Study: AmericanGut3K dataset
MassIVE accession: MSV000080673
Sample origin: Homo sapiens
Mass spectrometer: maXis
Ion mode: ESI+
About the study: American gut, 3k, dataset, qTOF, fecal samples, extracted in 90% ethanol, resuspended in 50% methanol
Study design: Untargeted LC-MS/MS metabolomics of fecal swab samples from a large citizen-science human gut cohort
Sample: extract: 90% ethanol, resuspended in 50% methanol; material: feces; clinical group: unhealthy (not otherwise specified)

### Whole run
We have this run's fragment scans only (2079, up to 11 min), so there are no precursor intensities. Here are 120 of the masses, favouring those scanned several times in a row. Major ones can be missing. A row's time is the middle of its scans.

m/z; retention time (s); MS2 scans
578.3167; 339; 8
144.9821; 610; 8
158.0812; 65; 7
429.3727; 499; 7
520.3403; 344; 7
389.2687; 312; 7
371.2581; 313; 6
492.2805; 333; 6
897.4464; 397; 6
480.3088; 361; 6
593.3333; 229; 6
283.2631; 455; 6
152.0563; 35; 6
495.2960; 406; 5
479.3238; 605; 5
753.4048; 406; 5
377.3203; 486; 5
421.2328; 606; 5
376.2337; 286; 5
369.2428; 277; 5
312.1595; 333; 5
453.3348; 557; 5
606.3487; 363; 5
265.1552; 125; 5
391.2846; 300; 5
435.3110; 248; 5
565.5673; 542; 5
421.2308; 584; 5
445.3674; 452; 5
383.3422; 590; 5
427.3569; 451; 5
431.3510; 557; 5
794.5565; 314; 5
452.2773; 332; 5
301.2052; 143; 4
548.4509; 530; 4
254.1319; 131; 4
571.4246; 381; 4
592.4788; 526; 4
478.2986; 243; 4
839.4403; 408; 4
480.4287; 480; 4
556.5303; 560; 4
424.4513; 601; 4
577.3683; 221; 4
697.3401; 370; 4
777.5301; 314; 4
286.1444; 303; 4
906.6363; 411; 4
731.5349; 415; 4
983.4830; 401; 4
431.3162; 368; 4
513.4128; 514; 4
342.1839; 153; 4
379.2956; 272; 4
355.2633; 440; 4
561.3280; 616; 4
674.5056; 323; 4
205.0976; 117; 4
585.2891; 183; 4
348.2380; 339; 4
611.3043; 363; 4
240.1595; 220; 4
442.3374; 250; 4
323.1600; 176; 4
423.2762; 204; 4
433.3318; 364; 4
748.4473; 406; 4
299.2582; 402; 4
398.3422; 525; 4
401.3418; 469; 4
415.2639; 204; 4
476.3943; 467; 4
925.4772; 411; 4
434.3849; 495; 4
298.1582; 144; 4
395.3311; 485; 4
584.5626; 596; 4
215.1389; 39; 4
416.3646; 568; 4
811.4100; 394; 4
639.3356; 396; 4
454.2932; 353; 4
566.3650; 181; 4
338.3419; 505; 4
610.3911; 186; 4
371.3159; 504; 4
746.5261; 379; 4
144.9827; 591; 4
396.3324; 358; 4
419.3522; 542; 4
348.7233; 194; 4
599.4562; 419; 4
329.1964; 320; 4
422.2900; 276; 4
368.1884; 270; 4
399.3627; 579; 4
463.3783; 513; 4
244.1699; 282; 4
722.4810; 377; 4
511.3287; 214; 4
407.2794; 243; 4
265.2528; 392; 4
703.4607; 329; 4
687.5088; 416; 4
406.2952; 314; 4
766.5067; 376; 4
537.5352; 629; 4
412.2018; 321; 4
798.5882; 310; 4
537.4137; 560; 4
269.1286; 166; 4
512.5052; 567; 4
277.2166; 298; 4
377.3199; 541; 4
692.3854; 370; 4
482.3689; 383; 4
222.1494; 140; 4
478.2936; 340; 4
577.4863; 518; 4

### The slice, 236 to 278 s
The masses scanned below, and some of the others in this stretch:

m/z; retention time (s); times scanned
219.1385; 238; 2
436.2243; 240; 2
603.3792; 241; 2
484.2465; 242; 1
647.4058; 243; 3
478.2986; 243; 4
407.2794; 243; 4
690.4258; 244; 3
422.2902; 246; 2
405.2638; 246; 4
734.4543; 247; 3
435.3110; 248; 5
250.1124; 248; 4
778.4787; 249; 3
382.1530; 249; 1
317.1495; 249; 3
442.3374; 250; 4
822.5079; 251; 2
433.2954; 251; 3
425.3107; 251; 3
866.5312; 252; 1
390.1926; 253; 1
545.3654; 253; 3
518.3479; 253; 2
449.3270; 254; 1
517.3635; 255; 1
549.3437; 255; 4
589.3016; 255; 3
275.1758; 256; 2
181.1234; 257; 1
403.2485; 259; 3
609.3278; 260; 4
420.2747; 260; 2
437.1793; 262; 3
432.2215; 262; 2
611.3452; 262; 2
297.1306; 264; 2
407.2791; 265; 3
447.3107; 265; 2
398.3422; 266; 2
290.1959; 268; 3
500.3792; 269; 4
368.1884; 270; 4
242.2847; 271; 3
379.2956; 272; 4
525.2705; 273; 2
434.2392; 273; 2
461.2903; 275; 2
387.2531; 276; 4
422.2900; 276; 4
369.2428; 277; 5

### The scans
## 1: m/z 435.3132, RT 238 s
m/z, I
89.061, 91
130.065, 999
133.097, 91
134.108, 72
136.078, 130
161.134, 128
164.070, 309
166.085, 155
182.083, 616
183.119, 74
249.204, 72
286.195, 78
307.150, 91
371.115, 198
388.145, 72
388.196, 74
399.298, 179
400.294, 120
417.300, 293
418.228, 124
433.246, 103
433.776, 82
By mass alone: 133.097 C5H13N2O2+, 130.065 C9H8N+. Formula: undetermined. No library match.

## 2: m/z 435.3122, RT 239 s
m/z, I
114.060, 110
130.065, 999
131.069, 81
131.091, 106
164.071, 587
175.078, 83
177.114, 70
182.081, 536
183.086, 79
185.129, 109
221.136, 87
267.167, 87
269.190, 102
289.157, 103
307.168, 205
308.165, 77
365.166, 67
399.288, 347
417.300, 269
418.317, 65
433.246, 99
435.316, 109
Ion formula C26H43O5+; adduct and structure open. This scan alone may not settle the call. Some main peaks are unassigned, so the spectrum may be mixed.

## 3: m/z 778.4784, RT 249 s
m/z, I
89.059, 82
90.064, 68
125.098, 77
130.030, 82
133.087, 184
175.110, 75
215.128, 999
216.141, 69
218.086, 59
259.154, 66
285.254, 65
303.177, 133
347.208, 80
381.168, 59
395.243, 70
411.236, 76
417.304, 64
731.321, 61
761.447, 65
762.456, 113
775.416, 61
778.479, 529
Likely formula C35H68O17 ([M+NH4]+, ion C35H72NO17+). This scan alone may not settle the call.
Fragment ions:
89.059 C4H9O2+
215.128 C11H19O4+
259.154 C13H23O5+
347.208 C17H31O7+
395.243 C22H35O6+
778.479 C35H72NO17+ precursor
Candidates for C35H68O17 [M+NH4]+, with the chance of each:
0.19 O=C(O)CCCCCCCC(=O)OCCOCCOCCOCCOCCOCCOCCOCCOCCOCCOCCOCCOCCO (in silico)
0.81 not listed

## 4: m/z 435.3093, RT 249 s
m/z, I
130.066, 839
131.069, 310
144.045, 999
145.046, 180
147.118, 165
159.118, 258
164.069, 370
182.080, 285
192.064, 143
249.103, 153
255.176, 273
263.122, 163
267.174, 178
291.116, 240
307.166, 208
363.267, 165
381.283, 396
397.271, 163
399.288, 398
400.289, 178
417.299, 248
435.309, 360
Ion formula C26H43O5+; adduct and structure open. This scan alone may not settle the call. Some main peaks are unassigned, so the spectrum may be mixed.

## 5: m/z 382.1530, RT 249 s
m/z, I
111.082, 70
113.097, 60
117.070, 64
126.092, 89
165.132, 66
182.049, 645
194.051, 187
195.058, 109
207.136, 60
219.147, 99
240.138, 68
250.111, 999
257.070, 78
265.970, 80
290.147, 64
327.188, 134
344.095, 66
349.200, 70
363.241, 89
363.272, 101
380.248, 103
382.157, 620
Best ion formula, uncertain: C16H24N5O4S+. This scan alone may not settle the call.
Fragment ions:
113.097 C7H13O+
117.070 C9H9+
126.092 C7H12NO+
195.058 C7H9N5S+•
219.147 C8H19N4O3+
250.111 C10H20NO4S+
257.070 C9H13N4O3S+
382.157 C16H24N5O4S+ precursor
Candidates for C16H23N5O4S [M+H]+, with the chance of each:
0.26 CSc1nc(NCC=C(C)C)c2ncn(C3OC(CO)C(O)C3O)c2n1
0.03 C=C(C)CCNc1nc(SC)nc2c1ncn2C1OC(CO)C(O)C1O
0.71 not listed

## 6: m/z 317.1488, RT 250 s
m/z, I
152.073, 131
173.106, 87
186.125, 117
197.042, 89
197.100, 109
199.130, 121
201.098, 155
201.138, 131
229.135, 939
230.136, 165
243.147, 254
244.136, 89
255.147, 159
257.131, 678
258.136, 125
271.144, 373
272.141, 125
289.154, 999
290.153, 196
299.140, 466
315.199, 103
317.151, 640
Ion formula C17H21N2O4+; adduct and structure open. This scan alone may not settle the call.

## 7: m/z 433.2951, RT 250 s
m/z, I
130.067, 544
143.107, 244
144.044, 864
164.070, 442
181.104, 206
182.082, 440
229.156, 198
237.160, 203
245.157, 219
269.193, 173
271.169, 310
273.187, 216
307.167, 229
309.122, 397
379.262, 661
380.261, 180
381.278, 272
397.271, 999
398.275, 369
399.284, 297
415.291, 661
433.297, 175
Best ion formula, uncertain: C26H41O5+. Some main peaks are unassigned, so the spectrum may be mixed.

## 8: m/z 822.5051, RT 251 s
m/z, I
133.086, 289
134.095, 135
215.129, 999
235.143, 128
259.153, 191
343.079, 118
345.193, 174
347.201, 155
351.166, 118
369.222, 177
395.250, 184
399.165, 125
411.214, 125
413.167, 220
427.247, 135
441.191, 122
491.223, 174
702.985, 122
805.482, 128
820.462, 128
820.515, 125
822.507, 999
Likely formula C37H72O18 ([M+NH4]+, ion C37H76NO18+). This scan alone may not settle the call.
Fragment ions:
133.086 C6H13O3+
215.129 C11H19O4+
345.193 C20H27NO4+•
347.201 C24H27O2+
351.166 C15H27O9+
369.222 C27H29O+
399.165 C19H27O9+
413.167 C16H29O12+
427.247 C26H35O5+
441.191 C25H29O7+
805.482 C37H73O18+ (NH3 lost)
822.507 C37H76NO18+ precursor
Candidates for C37H72O18 [M+NH4]+, with the chance of each:
0.16 O=C(O)CCCCCCCC(=O)OCCOCCOCCOCCOCCOCCOCCOCCOCCOCCOCCOCCOCCOCCO (in silico)
0.84 not listed

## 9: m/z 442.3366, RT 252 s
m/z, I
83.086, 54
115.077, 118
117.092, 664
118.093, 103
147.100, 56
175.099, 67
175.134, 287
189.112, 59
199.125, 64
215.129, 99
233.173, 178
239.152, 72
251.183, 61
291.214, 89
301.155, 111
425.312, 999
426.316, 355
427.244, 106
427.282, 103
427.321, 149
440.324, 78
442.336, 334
[M+NH4]+ of C21H44O8, probably PPG (7), CC(O)COC(C)COC(C)COC(C)COC(C)COC(C)COC(C)CO. This scan alone may not settle the call.
Fragment ions:
83.086 C6H11+
117.092 C6H13O2+
175.134 C9H19O3+
189.112 C9H17O4+
215.129 C11H19O4+
425.312 C21H45O8+ (NH3 lost)
442.336 C21H48NO8+ precursor
Candidates for C21H44O8 [M+NH4]+, with the chance of each:
0.77 PPG (7), CC(O)COC(C)COC(C)COC(C)COC(C)COC(C)COC(C)CO
0.23 not listed

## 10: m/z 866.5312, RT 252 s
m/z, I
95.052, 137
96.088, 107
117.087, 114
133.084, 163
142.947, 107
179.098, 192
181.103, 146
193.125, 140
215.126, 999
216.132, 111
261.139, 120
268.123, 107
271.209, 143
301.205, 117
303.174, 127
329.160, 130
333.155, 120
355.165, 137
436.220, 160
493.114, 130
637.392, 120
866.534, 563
Ion formula C39H80NO19+; adduct and structure open. This scan alone may not settle the call.

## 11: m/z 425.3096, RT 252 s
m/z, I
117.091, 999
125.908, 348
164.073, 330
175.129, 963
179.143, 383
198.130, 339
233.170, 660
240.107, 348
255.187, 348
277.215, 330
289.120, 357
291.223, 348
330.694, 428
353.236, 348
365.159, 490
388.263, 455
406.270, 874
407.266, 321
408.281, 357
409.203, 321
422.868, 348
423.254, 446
Elutes with scan 9, and the two masses fit one molecule, C21H44O8, as [M+NH4]+ there and [M+H]+ here. So this ion is probably C21H45O8+.

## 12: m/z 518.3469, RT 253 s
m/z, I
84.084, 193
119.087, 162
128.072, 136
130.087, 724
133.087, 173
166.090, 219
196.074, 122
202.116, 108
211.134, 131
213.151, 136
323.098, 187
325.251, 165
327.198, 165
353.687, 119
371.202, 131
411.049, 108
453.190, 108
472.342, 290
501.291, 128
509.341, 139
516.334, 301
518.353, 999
Losses from the precursor: CH2O2 to 472.342. By mass alone: 133.087 C6H13O3+, 130.087 C6H12NO2+. Formula: undetermined. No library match.

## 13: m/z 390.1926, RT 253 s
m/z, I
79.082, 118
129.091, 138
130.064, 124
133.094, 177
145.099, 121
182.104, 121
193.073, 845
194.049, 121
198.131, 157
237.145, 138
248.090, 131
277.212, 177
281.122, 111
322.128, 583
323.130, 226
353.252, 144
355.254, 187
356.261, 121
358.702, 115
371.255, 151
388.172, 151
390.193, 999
[M+H]+ of C22H23N5O2, probably Roquefortine C, C=CC(C)(C)C12CC3C(O)=NC(=Cc4cnc[nH]4)C(=O)N3C1Nc1ccccc12.

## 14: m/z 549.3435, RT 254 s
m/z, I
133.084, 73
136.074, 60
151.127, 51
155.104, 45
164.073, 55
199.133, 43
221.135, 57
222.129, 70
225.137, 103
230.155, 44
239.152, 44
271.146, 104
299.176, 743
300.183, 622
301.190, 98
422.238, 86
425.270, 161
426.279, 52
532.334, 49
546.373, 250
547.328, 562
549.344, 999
Likely formula C32H44N4O4 ([M+H]+, ion C32H45N4O4+). This scan alone may not settle the call.
Fragment ions:
199.133 C11H19O3+
222.129 C16H16N+
225.137 C12H19NO3+•
230.155 C15H20NO+
299.176 C18H23N2O2+
300.183 C18H24N2O2+•
425.270 C27H37O4+
549.344 C32H45N4O4+ precursor

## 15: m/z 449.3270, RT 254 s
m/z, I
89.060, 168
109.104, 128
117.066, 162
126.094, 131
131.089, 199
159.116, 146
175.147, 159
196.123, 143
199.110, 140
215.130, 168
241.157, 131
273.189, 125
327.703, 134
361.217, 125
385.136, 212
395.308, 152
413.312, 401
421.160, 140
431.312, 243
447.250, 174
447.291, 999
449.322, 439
Best ion formula, uncertain: C27H45O5+. This scan alone may not settle the call. Some main peaks are unassigned, so the spectrum may be mixed.

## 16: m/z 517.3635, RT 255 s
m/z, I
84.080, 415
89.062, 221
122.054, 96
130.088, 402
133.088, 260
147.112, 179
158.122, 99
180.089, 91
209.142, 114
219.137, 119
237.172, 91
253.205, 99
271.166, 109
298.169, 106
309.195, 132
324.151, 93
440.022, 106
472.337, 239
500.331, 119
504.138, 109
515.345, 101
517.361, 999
By mass alone: 84.080 C5H10N+. Formula: undetermined. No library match.

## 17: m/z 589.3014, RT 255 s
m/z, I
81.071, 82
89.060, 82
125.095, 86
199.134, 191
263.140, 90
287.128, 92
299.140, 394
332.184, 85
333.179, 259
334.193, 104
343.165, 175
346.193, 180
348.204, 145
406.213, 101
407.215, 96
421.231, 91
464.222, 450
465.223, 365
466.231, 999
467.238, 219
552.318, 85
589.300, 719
Likely formula C33H40N4O6 ([M+H]+, ion C33H41N4O6+).

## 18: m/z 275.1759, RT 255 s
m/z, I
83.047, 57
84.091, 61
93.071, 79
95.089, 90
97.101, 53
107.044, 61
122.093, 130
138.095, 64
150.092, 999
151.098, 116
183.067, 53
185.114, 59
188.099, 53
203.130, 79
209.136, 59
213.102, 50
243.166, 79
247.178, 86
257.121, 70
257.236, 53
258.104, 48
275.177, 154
Best ion formula, uncertain: C16H23N2O2+. Possibly formed in the source.
Fragment ions:
93.071 C7H9+
97.101 C7H13+
150.092 C9H12NO+
275.177 C16H23N2O2+ precursor

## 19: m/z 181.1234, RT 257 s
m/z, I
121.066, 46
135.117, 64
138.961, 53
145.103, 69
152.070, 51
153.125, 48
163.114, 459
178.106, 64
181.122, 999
Likely formula C11H16O2 ([M+H]+, ion C11H17O2+).

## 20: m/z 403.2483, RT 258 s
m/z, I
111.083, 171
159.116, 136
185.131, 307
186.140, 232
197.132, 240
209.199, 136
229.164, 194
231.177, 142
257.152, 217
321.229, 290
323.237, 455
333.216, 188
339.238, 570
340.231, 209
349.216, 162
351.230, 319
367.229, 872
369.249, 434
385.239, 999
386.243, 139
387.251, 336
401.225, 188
Likely formula C24H34O5 ([M+H]+, ion C24H35O5+).

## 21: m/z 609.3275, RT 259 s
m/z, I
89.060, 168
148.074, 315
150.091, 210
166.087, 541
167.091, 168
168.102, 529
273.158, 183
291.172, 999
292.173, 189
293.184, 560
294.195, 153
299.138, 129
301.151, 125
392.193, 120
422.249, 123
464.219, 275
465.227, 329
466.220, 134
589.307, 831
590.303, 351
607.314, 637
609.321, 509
By mass alone: 166.087 C9H12NO2+, 150.091 C9H12NO+, 89.060 C4H9O2+. Formula: undetermined. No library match.

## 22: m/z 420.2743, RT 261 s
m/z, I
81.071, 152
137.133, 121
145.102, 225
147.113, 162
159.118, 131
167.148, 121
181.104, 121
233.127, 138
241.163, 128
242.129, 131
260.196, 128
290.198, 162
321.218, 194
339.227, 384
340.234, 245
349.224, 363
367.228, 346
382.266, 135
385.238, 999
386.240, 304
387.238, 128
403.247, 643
Comes out with scan 20, and together they fit one molecule, C24H34O5, as [M+H]+ there and [M+NH4]+ here. So this ion is probably C24H38NO5+.

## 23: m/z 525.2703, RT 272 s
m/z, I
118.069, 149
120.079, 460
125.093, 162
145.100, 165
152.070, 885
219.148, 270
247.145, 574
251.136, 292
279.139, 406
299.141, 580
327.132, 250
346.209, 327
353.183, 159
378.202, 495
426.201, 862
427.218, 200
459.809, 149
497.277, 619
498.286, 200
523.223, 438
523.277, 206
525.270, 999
Losses from the precursor: CO to 497.277. Formula: undetermined. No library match.

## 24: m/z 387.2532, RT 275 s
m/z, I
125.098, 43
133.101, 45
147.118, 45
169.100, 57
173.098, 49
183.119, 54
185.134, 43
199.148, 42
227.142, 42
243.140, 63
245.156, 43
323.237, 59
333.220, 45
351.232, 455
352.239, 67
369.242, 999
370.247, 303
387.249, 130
Ion formula C24H35O4+; adduct and structure open.
Fragment ions:
133.101 C10H13+
147.118 C11H15+
185.134 C14H17+
199.148 C15H19+
323.237 C23H31O+ (CH2O2 + H2O lost)
351.232 C24H31O2+ (2 H2O lost)
369.242 C24H33O3+ (H2O lost)
Candidates for C24H34O4 [M+H]+, with the chance of each:
0.12 3,12-Dioxo-5beta-chol-14-en-24-oic Acid, CC(CCC(=O)O)C1CC=C2C3CCC4CC(=O)CCC4(C)C3CC(=O)C21C
0.88 not listed

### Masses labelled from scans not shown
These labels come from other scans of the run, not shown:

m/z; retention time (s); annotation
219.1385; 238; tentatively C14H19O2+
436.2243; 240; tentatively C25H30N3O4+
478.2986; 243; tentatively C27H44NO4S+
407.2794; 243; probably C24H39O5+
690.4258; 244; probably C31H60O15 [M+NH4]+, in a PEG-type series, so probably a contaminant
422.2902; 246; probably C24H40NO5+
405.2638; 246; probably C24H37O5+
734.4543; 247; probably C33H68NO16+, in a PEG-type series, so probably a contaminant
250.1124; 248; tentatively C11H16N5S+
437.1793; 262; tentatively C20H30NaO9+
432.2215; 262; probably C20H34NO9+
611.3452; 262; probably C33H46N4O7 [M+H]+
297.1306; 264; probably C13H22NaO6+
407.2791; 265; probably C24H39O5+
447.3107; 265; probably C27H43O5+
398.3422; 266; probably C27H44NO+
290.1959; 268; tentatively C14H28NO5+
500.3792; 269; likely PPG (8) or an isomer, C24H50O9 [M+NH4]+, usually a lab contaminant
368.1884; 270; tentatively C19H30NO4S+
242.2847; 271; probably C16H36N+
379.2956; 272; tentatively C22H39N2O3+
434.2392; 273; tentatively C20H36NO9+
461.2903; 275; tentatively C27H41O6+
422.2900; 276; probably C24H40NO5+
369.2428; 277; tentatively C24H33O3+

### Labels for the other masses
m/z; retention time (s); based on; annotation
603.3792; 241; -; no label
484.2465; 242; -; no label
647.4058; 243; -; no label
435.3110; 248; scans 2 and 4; probably C26H43O5+ (the spectrum may be mixed)
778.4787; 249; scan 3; probably C35H68O17 [M+NH4]+, in a PEG-type series, so probably a contaminant
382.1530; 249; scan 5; tentatively C16H24N5O4S+
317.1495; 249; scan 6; probably C17H21N2O4+
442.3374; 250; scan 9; likely PPG (7), C21H44O8 [M+NH4]+, usually a lab contaminant
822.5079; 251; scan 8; probably C37H72O18 [M+NH4]+, in a PEG-type series, so probably a contaminant
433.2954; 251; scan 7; tentatively C26H41O5+ (the spectrum may be mixed)
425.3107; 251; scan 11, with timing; probably [M+H]+ of the molecule that gives 442.3374 (likely PPG (7)), usually a lab contaminant
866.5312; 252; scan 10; probably C39H80NO19+, in a PEG-type series, so probably a contaminant
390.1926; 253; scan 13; likely Roquefortine C, C22H23N5O2 [M+H]+
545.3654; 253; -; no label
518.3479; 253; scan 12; no label
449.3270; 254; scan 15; tentatively C27H45O5+ (the spectrum may be mixed)
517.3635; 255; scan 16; no label
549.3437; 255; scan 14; probably C32H44N4O4 [M+H]+
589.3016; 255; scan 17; probably C33H40N4O6 [M+H]+
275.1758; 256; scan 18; tentatively C16H23N2O2+
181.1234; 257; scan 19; probably C11H16O2 [M+H]+
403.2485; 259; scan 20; probably C24H34O5 [M+H]+
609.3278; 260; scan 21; no label
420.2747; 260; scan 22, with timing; probably [M+NH4]+ of the molecule that gives 403.2485 (C24H34O5)
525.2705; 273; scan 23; no label
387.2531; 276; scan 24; C24H35O4+

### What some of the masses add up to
- At 250 s, 2 masses probably come from one molecule, likely PPG (7) (C21H44O8), usually a lab contaminant: 442.3374 [M+NH4]+ and 425.3107 [M+H]+.
- At 259 s, 2 masses probably come from one molecule, C24H34O5: 403.2485 [M+H]+ and 420.2747 [M+NH4]+.